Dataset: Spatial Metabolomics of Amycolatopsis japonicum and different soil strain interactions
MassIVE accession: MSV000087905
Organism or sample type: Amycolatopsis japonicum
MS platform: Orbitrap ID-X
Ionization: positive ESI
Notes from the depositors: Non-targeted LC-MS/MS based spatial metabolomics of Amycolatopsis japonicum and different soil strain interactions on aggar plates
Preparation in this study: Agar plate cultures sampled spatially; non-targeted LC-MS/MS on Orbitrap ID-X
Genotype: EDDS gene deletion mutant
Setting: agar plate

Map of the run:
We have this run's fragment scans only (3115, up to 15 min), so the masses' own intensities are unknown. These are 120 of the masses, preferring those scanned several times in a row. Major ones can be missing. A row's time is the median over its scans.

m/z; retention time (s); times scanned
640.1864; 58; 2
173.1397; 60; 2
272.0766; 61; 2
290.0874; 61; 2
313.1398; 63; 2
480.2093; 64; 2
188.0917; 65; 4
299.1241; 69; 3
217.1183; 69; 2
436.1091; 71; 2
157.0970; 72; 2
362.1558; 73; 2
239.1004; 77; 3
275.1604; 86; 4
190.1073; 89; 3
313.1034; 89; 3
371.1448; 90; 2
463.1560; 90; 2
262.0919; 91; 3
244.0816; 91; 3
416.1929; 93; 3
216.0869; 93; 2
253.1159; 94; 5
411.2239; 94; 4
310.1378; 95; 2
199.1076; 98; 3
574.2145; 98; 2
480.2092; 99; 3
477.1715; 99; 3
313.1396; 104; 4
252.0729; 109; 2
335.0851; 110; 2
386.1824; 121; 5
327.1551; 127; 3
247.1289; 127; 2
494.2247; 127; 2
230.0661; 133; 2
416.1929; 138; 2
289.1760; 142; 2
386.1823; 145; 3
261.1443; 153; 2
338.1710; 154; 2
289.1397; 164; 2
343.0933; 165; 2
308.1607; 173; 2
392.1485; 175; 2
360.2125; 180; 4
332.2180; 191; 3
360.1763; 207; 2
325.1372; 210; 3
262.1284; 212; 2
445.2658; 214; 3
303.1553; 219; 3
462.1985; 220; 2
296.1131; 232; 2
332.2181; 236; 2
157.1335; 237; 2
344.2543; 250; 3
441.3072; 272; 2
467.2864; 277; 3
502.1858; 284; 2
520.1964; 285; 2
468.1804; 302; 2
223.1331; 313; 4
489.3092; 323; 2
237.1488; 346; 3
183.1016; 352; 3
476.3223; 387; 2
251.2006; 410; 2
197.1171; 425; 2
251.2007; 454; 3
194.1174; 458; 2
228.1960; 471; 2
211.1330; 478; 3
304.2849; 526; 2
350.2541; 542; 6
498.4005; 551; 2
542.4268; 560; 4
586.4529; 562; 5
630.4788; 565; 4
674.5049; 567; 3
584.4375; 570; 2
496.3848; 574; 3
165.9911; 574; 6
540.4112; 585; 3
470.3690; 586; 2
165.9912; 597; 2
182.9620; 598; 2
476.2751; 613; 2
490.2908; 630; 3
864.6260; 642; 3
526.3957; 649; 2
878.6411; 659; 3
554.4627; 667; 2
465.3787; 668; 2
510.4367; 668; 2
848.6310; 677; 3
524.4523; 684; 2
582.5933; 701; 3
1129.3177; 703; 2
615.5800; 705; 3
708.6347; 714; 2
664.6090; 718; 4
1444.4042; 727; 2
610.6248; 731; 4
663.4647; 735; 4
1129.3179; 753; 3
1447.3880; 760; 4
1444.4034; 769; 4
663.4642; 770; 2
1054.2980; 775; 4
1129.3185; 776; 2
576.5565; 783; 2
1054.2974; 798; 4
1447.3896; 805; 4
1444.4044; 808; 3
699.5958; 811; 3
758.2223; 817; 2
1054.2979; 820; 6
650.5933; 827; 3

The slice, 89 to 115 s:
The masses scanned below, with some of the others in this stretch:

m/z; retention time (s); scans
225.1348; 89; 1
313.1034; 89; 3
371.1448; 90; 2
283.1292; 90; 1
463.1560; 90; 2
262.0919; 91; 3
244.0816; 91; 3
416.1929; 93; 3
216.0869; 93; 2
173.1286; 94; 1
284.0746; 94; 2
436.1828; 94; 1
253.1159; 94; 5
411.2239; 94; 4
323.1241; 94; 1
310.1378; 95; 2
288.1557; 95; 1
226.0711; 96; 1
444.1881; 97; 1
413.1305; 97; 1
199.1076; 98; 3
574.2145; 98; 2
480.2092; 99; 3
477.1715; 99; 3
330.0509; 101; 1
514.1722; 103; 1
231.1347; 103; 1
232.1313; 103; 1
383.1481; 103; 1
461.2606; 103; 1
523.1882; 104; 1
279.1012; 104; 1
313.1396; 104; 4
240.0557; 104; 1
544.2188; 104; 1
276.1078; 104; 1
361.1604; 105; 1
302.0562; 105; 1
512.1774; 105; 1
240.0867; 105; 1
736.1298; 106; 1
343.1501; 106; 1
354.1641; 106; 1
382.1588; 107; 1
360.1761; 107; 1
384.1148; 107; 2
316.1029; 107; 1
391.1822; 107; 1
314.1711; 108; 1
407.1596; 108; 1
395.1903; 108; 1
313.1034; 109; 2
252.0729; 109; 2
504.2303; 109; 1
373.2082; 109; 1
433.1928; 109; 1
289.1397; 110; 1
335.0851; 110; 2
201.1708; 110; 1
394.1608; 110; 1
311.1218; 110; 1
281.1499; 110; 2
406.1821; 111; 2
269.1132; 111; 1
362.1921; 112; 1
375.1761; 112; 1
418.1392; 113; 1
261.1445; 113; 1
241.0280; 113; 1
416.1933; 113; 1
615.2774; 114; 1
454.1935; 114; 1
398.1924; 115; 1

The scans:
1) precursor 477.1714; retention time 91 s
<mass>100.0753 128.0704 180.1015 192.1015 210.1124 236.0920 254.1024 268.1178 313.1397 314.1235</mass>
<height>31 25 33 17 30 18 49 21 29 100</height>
Tentatively alpha-Neup5Ac-(2->6)-Glcp, CC(=O)NC1C(O)OC(COC2(C(=O)O)CC(O)C(NC(C)=O)C(C(O)C(O)CO)O2)C(O)C1O or a related isomer (C19H32N2O14, [M+H-2H2O]+). This scan alone may not settle the call.
Candidates for C19H32N2O14 [M+H-2H2O]+, with the chance of each: 33% alpha-Neup5Ac-(2->6)-Glcp, CC(=O)NC1C(O)OC(COC2(C(=O)O)CC(O)C(NC(C)=O)C(C(O)C(O)CO)O2)C(O)C1O; 6% CC(=O)NC1C(OC2CC(O)(C(=O)O)OC(C(O)C(O)CO)C2NC(C)=O)OC(CO)C(O)C1O; 4% CC(=O)NC(C=O)C(OC(=O)C1(O)CC(O)C(NC(C)=O)C(C(O)C(O)CO)O1)C(O)C(O)CO; 3% CC(=O)NC1C(OC2(C(=O)O)CC(O)C(NC(C)=O)C(C(O)C(O)CO)O2)OC(CO)C(O)C1O; 3% Neu5Ac-(alpha-2->3)-GalpNAc, CC(=O)NC1C(O)CC(OC2C(O)C(CO)OC(O)C2NC(C)=O)(C(=O)O)OC1C(O)C(O)CO; 51% none of these
Annotated peaks: 314.1235 C14H20NO7+; 313.1397 C14H21N2O6+; 268.1178 C13H18NO5+; 254.1024 C12H16NO5+; 236.0920 C12H14NO4+; 210.1124 C11H16NO3+; 192.1015 C11H14NO2+; 180.1015 C10H14NO2+; 128.0704 C6H10NO2+; 100.0753 C5H10NO+

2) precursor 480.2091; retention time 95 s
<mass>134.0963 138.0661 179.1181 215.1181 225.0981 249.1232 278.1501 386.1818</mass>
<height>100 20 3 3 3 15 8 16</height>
Tentative composition C21H30N5O8+. This ion alone may not settle the call.
Annotated peaks: 386.1818 C19H24N5O4+ (loss of C2H6O4); 278.1501 C14H20N3O3+; 249.1232 C13H17N2O3+; 138.0661 C6H8N3O+; 134.0963 C9H12N+

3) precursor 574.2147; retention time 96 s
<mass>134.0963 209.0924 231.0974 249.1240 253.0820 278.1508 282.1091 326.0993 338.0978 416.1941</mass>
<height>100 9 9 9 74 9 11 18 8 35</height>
By mass alone: 134.0963 C9H12N+.

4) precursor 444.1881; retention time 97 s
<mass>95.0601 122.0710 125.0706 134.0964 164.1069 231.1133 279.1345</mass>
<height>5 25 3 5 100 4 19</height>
By mass alone: 164.1069 C10H14NO+, 122.0710 C6H8N3+, 95.0601 C5H7N2+.

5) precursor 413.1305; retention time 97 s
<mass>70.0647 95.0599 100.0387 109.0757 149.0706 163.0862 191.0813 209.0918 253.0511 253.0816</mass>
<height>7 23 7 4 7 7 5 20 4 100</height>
Tentative formulas, best first: C16H21N4O9+, score 0.76. Top candidate: [M+H]+ of C16H20N4O9. Under C16H21N4O9+: assigned ions: 253.0816 C11H13N2O5+, 209.0918 C10H13N2O3+, 191.0813 C10H11N2O2+, 163.0862 C9H11N2O+, 149.0706 C8H9N2O+, 109.0757 C6H9N2+, 100.0387 C4H6NO2+, 95.0599 C5H7N2+, 70.0647 C4H8N+.

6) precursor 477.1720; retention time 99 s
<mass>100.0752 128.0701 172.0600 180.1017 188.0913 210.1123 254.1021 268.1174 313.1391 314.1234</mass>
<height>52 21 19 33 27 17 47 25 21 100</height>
C19H29N2O12+; most likely C19H32N2O14 as [M+H-2H2O]+. No structure assigned. This scan alone may not settle the call.
Candidates for C19H32N2O14 [M+H-2H2O]+, with the chance of each: 33% alpha-Neup5Ac-(2->6)-Glcp, CC(=O)NC1C(O)OC(COC2(C(=O)O)CC(O)C(NC(C)=O)C(C(O)C(O)CO)O2)C(O)C1O; 6% CC(=O)NC1C(OC2CC(O)(C(=O)O)OC(C(O)C(O)CO)C2NC(C)=O)OC(CO)C(O)C1O; 4% CC(=O)NC(C=O)C(OC(=O)C1(O)CC(O)C(NC(C)=O)C(C(O)C(O)CO)O1)C(O)C(O)CO; 3% CC(=O)NC1C(OC2(C(=O)O)CC(O)C(NC(C)=O)C(C(O)C(O)CO)O2)OC(CO)C(O)C1O; 3% Neu5Ac-(alpha-2->3)-GalpNAc, CC(=O)NC1C(O)CC(OC2C(O)C(CO)OC(O)C2NC(C)=O)(C(=O)O)OC1C(O)C(O)CO; 51% none of these
Annotated peaks: 314.1234 C14H20NO7+; 313.1391 C14H21N2O6+; 268.1174 C13H18NO5+; 254.1021 C12H16NO5+; 210.1123 C11H16NO3+; 188.0913 C8H14NO4+; 180.1017 C10H14NO2+; 172.0600 C7H10NO4+; 128.0701 C6H10NO2+; 100.0752 C5H10NO+

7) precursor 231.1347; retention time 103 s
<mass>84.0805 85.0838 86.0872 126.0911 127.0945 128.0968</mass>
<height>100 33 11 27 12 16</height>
[M+H]+ of C10H18N2O4, probably N,N'-Diacetyl-lysine, CC(=O)NCCCCC(NC(C)=O)C(=O)O.
Candidates for C10H18N2O4 [M+H]+, with the chance of each: 75% N,N'-Diacetyl-lysine, CC(=O)NCCCCC(NC(C)=O)C(=O)O; 25% none of these
Annotated peaks: 126.0911 C7H12NO+; 84.0805 C5H10N+

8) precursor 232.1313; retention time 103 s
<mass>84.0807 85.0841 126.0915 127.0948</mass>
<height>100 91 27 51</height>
By mass alone: 126.0915 C7H12NO+, 84.0807 C5H10N+.

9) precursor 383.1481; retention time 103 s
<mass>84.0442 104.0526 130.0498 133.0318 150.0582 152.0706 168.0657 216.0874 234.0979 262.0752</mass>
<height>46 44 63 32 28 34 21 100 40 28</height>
C14H27N2O8S+; most likely C14H26N2O8S as [M+H]+. No structure assigned.
Candidates for C14H26N2O8S [M+H]+, with the chance of each: 19% CSCCC(NC(=O)CCC(NCC(O)C(O)CO)C(=O)O)C(=O)O (in silico); 81% none of these
Annotated peaks: 168.0657 C8H10NO3+; 152.0706 C8H10NO2+; 150.0582 C5H12NO2S+; 133.0318 C5H9O2S+; 130.0498 C5H8NO3+; 104.0526 C4H10NS+; 84.0442 C4H6NO+

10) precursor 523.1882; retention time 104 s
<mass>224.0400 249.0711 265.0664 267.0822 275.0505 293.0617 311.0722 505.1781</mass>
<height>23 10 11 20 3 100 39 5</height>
Tentative formulas, best first: C19H31N4O13+, score 0.57. Top candidate: [M+H]+ of C19H30N4O13. Under C19H31N4O13+: fragments: 505.1781 C19H29N4O12+, 311.0722 C9H15N2O10+, 293.0617 C9H13N2O9+, 267.0822 C8H15N2O8+, 265.0664 C8H13N2O8+, 249.0711 C8H13N2O7+, 224.0400 C6H10NO8+.

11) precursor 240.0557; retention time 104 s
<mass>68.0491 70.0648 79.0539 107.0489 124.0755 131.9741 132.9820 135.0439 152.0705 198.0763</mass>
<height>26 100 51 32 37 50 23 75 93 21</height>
Likely iron adduct ion: FeC9H16N2O2+. This scan alone may not settle the call.

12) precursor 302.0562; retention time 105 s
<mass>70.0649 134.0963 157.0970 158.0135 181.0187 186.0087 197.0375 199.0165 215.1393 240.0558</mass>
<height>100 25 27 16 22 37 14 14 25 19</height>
By mass alone: 70.0649 C4H8N+.

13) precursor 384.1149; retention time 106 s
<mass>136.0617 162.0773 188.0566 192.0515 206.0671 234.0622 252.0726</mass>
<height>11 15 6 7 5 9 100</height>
Putatively S-N6-succinyladenosine (C14H17N5O8, [M+H]+): n1cnc2c(ncn2C2OC(CO)C(O)C2O)c1NC(CC(=O)O)C(=O)O.
Annotated peaks: 252.0726 C9H10N5O4+ from *n1cnc2c(NC(CC(=O)O)C(=O)O)ncnc21; 234.0622 C9H8N5O3+; 206.0671 C8H8N5O2+; 192.0515 C7H6N5O2+; 188.0566 C8H6N5O+; 162.0773 C7H8N5+; 136.0617 C5H6N5+ protonated adenine

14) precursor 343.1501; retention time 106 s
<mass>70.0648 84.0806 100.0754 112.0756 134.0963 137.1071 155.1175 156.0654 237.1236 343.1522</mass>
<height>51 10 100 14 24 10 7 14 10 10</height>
Tentative composition C15H23N2O7+.
Annotated peaks: 343.1522 C15H23N2O7+ precursor; 237.1236 C12H17N2O3+; 156.0654 C7H10NO3+; 155.1175 C8H15N2O+; 137.1071 C8H13N2+; 134.0963 C9H12N+; 112.0756 C6H10NO+; 100.0754 C5H10NO+; 84.0806 C5H10N+; 70.0648 C4H8N+

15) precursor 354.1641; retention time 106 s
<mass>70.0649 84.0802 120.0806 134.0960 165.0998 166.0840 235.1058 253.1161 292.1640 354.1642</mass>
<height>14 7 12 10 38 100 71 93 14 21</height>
C16H24N3O6+; most likely C16H23N3O6 as [M+H]+. No structure assigned.

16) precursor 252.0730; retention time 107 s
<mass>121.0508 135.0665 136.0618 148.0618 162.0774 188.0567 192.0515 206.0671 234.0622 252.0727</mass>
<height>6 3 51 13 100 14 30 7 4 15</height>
Composition C9H10N5O4+; not identified further. Likely class: Carboxylic acids and derivatives.
Annotated peaks: 252.0727 C9H10N5O4+ precursor; 234.0622 C9H8N5O3+ (loss of H2O); 206.0671 C8H8N5O2+ (loss of CH2O2); 192.0515 C7H6N5O2+ (loss of C2H4O2); 188.0567 C8H6N5O+ (loss of CH2O2 + H2O); 162.0774 C7H8N5+ (loss of C2H2O4); 148.0618 C6H6N5+; 136.0618 C5H6N5+; 121.0508 C5H5N4+

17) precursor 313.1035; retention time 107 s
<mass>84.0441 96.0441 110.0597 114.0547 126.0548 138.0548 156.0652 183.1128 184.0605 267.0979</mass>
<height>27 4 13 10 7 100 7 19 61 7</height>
Composition C13H17N2O7+; not identified further.
Annotated peaks: 267.0979 C12H15N2O5+ (loss of CH2O2); 184.0605 C8H10NO4+; 183.1128 C9H15N2O2+; 156.0652 C7H10NO3+; 138.0548 C7H8NO2+; 126.0548 C6H8NO2+; 114.0547 C5H8NO2+; 110.0597 C6H8NO+; 96.0441 C5H6NO+; 84.0441 C4H6NO+

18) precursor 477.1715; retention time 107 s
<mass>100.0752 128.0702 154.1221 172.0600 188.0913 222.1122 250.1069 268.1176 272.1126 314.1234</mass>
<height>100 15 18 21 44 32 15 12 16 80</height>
Tentative formulas, best first: C19H29N2O12+, score 0.85. Under C19H29N2O12+: assigned ions: 314.1234 C14H20NO7+, 272.1126 C12H18NO6+, 268.1176 C13H18NO5+, 250.1069 C13H16NO4+, 222.1122 C12H16NO3+, 188.0913 C8H14NO4+, 172.0600 C7H10NO4+, 154.1221 C9H16NO+, 128.0702 C6H10NO2+, 100.0752 C5H10NO+.

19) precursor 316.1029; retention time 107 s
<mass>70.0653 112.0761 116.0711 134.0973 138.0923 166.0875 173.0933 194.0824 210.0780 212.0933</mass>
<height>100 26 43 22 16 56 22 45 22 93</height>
Composition C13H18NO8+; not identified further. This scan alone may not settle the call.

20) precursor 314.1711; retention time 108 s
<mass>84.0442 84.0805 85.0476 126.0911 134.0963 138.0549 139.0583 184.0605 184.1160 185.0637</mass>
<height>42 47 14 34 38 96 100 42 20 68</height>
By mass alone: 138.0549 C7H8NO2+, 134.0963 C9H12N+, 126.0911 C7H12NO+, 84.0805 C5H10N+, 84.0442 C4H6NO+.

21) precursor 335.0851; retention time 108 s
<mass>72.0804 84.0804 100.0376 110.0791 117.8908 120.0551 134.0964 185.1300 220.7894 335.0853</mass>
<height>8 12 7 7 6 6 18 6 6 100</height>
Composition C13H16N2NaO7+; not identified further. Likely class: Carboxylic acids and derivatives. This ion alone may not settle the call.
Annotated peaks: 335.0853 C13H16N2NaO7+ precursor; 134.0964 C9H12N+; 100.0376 C2H7NNaO2+; 84.0804 C5H10N+; 72.0804 C4H10N+

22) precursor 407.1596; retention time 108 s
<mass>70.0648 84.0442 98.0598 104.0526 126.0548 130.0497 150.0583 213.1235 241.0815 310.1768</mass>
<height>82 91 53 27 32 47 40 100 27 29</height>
C15H27N4O7S+; most likely C15H26N4O7S as [M+H]+. No structure assigned.
Annotated peaks: 241.0815 C10H13N2O5+; 213.1235 C10H17N2O3+; 150.0583 C5H12NO2S+; 130.0497 C5H8NO3+; 126.0548 C6H8NO2+; 104.0526 C4H10NS+; 98.0598 C5H8NO+; 84.0442 C4H6NO+; 70.0648 C4H8N+

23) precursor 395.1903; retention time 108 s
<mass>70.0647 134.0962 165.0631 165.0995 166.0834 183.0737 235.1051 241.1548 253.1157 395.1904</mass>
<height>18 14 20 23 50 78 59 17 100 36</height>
C16H28N4NaO6+; most likely C16H28N4O6 as [M+Na]+. No structure assigned. Likely class: Carboxylic acids and derivatives.
Candidates for C16H28N4O6 [M+Na]+, with the chance of each: 16% (Ac)2-Lys-Ala-Ala, CC(=O)NCCCCC(NC(C)=O)C(=O)NC(C)C(=O)NC(C)C(=O)O; 3% CC(=O)NCCCCC(NC(C)=O)C(=O)NC(CCCC(N)=O)C(=O)O (in silico); 81% none of these
Annotated peaks: 395.1904 C16H28N4NaO6+ precursor; 253.1157 C10H18N2NaO4+; 241.1548 C12H21N2O3+; 235.1051 C10H16N2NaO3+; 183.0737 C6H12N2NaO3+; 166.0834 C7H13NNaO2+; 165.0995 C7H14N2NaO+; 165.0631 C6H10N2NaO2+; 134.0962 C9H12N+; 70.0647 C4H8N+

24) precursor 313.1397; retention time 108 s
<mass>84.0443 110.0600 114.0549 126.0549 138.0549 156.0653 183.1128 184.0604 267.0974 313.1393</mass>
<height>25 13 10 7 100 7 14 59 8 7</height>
Composition C14H21N2O6+; not identified further.
Annotated peaks: 313.1393 C14H21N2O6+ precursor; 267.0974 C12H15N2O5+ (loss of C2H6O); 184.0604 C8H10NO4+; 183.1128 C9H15N2O2+; 156.0653 C7H10NO3+; 138.0549 C7H8NO2+; 126.0549 C6H8NO2+; 114.0549 C5H8NO2+; 110.0600 C6H8NO+; 84.0443 C4H6NO+

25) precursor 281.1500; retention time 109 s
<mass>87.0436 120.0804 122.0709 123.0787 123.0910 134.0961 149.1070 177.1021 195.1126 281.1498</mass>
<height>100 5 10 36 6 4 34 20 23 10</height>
Likely Val-Tyr, CC(C)C(N)C(=O)NC(Cc1ccc(O)cc1)C(=O)O or a close isomer (C14H20N2O4, [M+H]+). This scan alone may not settle the call.
Candidates for C14H20N2O4 [M+H]+, with the chance of each: 46% Val-Tyr, CC(C)C(N)C(=O)NC(Cc1ccc(O)cc1)C(=O)O; 3% CCCC(N)C(=O)NC(Cc1ccc(O)cc1)C(=O)O; 51% none of these
Annotated peaks: 281.1498 C14H21N2O4+ precursor; 195.1126 C10H15N2O2+ (loss of C4H6O2); 177.1021 C10H13N2O+; 149.1070 C9H13N2+; 134.0961 C9H12N+; 123.0910 C7H11N2+; 120.0804 C8H10N+; 87.0436 C4H7O2+

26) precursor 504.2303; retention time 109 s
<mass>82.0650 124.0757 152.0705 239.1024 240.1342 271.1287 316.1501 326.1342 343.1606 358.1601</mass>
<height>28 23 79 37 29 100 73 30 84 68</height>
By mass alone: 152.0705 C8H10NO2+, 124.0757 C7H10NO+, 82.0650 C5H8N+.

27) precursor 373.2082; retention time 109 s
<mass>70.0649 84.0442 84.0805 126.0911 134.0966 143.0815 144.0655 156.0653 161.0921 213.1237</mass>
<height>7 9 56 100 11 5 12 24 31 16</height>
Elutes with scan 23, and the two masses fit one molecule, C16H28N4O6, as [M+Na]+ there and [M+H]+ here. The ion is then C16H29N4O6+.
Candidates for C16H28N4O6 [M+H]+, with the chance of each: 38% (Ac)2-Lys-Ala-Ala, CC(=O)NCCCCC(NC(C)=O)C(=O)NC(C)C(=O)NC(C)C(=O)O; 62% none of these
Annotated peaks: 213.1237 C10H17N2O3+; 161.0921 C6H13N2O3+; 156.0653 C7H10NO3+; 144.0655 C6H10NO3+; 143.0815 C6H11N2O2+; 134.0966 C9H12N+; 126.0911 C7H12NO+; 84.0805 C5H10N+; 84.0442 C4H6NO+; 70.0649 C4H8N+

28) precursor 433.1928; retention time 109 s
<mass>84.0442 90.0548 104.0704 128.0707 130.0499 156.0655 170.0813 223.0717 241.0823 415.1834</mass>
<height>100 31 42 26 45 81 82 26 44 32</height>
Tentative formulas, best first: C17H29N4O9+, score 0.57. Top candidate: [M+H]+ of C17H28N4O9. Under C17H29N4O9+: fragments: 241.0823 C10H13N2O5+, 223.0717 C10H11N2O4+, 170.0813 C8H12NO3+, 156.0655 C7H10NO3+, 130.0499 C5H8NO3+, 128.0707 C6H10NO2+, 104.0704 C4H10NO2+, 90.0548 C3H8NO2+, 84.0442 C4H6NO+.

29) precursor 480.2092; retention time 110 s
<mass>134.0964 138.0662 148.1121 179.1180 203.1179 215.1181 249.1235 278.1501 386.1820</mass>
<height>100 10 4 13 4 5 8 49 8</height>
By mass alone: 138.0662 C6H8N3O+, 134.0964 C9H12N+. Tentative formulas, best first: C21H30N5O8+, score 0.41.

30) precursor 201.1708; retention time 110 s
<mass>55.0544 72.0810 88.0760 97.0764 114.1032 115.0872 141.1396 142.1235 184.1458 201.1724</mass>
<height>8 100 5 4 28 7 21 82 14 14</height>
C9H21N4O+; most likely C9H20N4O as [M+H]+. No structure assigned.
Annotated peaks: 201.1724 C9H21N4O+ precursor; 115.0872 C5H11N2O+ (loss of C4H10N2); 114.1032 C5H12N3+ (loss of C4H9NO); 97.0764 C5H9N2+; 88.0760 C4H10NO+; 72.0810 C4H10N+; 55.0544 C4H7+

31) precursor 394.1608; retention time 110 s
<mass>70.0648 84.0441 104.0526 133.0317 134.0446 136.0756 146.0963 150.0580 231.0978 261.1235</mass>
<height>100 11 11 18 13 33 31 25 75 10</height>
Tentatively Tyr-Pro-Asp, NC(Cc1ccc(O)cc1)C(=O)N1CCCC1C(=O)NC(CC(=O)O)C(=O)O or a related isomer (C18H23N3O7, [M+H]+).
Annotated peaks: 261.1235 C14H17N2O3+; 231.0978 C9H15N2O5+; 146.0963 C10H12N+; 136.0756 C8H10NO+; 134.0446 C4H8NO4+; 84.0441 C4H6NO+; 70.0648 C4H8N+

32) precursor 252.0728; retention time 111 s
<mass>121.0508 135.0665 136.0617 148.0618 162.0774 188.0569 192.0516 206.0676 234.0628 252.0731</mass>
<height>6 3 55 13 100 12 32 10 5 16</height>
Composition C9H10N5O4+; not identified further. Likely class: Carboxylic acids and derivatives.
Annotated peaks: 252.0731 C9H10N5O4+ precursor; 234.0628 C9H8N5O3+ (loss of H2O); 206.0676 C8H8N5O2+ (loss of CH2O2); 192.0516 C7H6N5O2+ (loss of C2H4O2); 188.0569 C8H6N5O+ (loss of CH2O2 + H2O); 162.0774 C7H8N5+ (loss of C2H2O4); 148.0618 C6H6N5+; 136.0617 C5H6N5+; 121.0508 C5H5N4+

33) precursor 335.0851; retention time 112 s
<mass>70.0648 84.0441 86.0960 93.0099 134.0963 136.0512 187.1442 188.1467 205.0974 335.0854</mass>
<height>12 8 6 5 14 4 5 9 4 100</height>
Composition C13H16N2NaO7+; not identified further. This ion alone may not settle the call.
Annotated peaks: 335.0854 C13H16N2NaO7+ precursor; 205.0974 C11H13N2O2+; 136.0512 C8H8O2+•; 134.0963 C9H12N+; 86.0960 C5H12N+; 84.0441 C4H6NO+; 70.0648 C4H8N+

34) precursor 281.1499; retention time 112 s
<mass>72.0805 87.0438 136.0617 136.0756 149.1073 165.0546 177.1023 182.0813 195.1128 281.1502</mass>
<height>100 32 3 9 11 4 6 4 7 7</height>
C14H20N2O4, [M+H]+: Val-Tyr or an isomer (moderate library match). Oc1ccc(CC(NC(=O)C(N)C(C)C)C(=O)O)cc1.
Annotated peaks: 281.1502 C14H21N2O4+ precursor; 182.0813 C9H12NO3+ (loss of C5H9NO); 165.0546 C9H9O3+; 136.0756 C8H10NO+; 72.0805 C4H10N+

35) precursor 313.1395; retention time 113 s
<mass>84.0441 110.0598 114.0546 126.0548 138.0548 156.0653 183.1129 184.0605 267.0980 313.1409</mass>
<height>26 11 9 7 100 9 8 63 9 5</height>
Composition C14H21N2O6+; not identified further.
Annotated peaks: 313.1409 C14H21N2O6+ precursor; 267.0980 C12H15N2O5+ (loss of C2H6O); 184.0605 C8H10NO4+; 183.1129 C9H15N2O2+; 156.0653 C7H10NO3+; 138.0548 C7H8NO2+; 126.0548 C6H8NO2+; 114.0546 C5H8NO2+; 110.0598 C6H8NO+; 84.0441 C4H6NO+

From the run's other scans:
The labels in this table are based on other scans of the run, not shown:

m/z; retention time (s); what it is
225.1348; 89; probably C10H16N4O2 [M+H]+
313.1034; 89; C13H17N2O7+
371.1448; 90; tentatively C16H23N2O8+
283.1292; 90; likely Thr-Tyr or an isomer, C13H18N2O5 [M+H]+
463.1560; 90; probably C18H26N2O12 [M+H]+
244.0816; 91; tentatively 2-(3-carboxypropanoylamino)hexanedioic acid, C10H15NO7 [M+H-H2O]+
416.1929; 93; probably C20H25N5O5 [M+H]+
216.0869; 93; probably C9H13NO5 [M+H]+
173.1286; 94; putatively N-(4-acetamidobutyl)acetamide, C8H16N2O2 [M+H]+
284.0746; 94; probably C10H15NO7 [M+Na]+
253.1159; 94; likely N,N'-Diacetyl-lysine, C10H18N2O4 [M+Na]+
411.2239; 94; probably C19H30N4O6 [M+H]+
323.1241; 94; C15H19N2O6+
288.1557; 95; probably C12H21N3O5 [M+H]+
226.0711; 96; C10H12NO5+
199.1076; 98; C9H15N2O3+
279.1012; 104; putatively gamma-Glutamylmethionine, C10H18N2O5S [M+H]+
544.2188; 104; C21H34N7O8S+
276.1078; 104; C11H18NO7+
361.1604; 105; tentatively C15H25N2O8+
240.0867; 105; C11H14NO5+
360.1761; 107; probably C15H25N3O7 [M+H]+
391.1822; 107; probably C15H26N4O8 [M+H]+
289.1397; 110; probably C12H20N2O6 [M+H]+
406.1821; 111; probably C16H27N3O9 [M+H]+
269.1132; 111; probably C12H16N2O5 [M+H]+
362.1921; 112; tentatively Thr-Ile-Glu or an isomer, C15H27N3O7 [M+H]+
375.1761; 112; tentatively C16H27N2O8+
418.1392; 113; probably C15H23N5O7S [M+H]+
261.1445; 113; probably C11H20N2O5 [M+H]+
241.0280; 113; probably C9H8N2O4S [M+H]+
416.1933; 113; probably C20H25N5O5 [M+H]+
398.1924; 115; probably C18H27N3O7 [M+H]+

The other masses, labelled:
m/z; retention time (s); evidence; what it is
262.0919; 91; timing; probably [M+H]+ of the molecule that gives 244.0816 (tentatively 2-(3-carboxypropanoylamino)hexanedioic acid)
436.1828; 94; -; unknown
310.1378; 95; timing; probably [M+Na]+ of the molecule that gives 288.1557 (C12H21N3O5)
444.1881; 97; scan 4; unknown
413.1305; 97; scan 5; unknown
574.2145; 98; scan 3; unknown
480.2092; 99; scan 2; tentatively C21H30N5O8+
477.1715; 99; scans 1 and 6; tentatively alpha-Neup5Ac-(2->6)-Glcp or an isomer, C19H32N2O14 [M+H-2H2O]+
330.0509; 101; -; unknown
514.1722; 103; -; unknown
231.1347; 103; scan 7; likely N,N'-Diacetyl-lysine, C10H18N2O4 [M+H]+
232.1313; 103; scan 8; unknown
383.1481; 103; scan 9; probably C14H26N2O8S [M+H]+
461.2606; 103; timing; probably [2M+H]+ of the molecule that gives 231.1347 (likely N,N'-Diacetyl-lysine)
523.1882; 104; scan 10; unknown
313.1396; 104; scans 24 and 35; C14H21N2O6+
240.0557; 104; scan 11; probably an iron adduct ion
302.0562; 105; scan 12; unknown
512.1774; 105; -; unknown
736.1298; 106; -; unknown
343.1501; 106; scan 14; tentatively C15H23N2O7+
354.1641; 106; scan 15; probably C16H23N3O6 [M+H]+
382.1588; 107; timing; probably [M+Na]+ of the molecule that gives 360.1761 (C15H25N3O7)
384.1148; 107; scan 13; putatively S-N6-succinyladenosine, C14H17N5O8 [M+H]+
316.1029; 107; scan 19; probably C13H18NO8+
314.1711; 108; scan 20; unknown
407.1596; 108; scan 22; probably C15H26N4O7S [M+H]+
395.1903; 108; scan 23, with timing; probably [M+Na]+ of the molecule that gives 373.2082 (C16H28N4O6)
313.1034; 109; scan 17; C13H17N2O7+
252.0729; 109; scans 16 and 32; C9H10N5O4+
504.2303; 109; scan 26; unknown
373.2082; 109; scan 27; probably C16H28N4O6 [M+H]+
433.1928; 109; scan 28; unknown
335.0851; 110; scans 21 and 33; probably C13H16N2NaO7+
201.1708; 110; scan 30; probably C9H20N4O [M+H]+
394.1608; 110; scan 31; tentatively Tyr-Pro-Asp or an isomer, C18H23N3O7 [M+H]+
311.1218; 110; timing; probably [M+Na]+ of the molecule that gives 289.1397 (C12H20N2O6)
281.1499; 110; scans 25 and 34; likely Val-Tyr or an isomer, C14H20N2O4 [M+H]+
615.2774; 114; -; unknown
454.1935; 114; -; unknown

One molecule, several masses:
- At 91 s, 2 masses probably come from one molecule, tentatively 2-(3-carboxypropanoylamino)hexanedioic acid (C10H15NO7): 244.0816 [M+H-H2O]+ and 262.0919 [M+H]+.
- At 95 s, 2 masses probably come from one molecule, C12H21N3O5: 288.1557 [M+H]+ and 310.1378 [M+Na]+.
- At 103 s, 2 masses probably come from one molecule, likely N,N'-Diacetyl-lysine (C10H18N2O4): 231.1347 [M+H]+ and 461.2606 [2M+H]+.
- At 107 s, 2 masses probably come from one molecule, C15H25N3O7: 360.1761 [M+H]+ and 382.1588 [M+Na]+.
- At 109 s, 2 masses probably come from one molecule, C16H28N4O6: 373.2082 [M+H]+ and 395.1903 [M+Na]+.
- At 110 s, 2 masses probably come from one molecule, C12H20N2O6: 289.1397 [M+H]+ and 311.1218 [M+Na]+.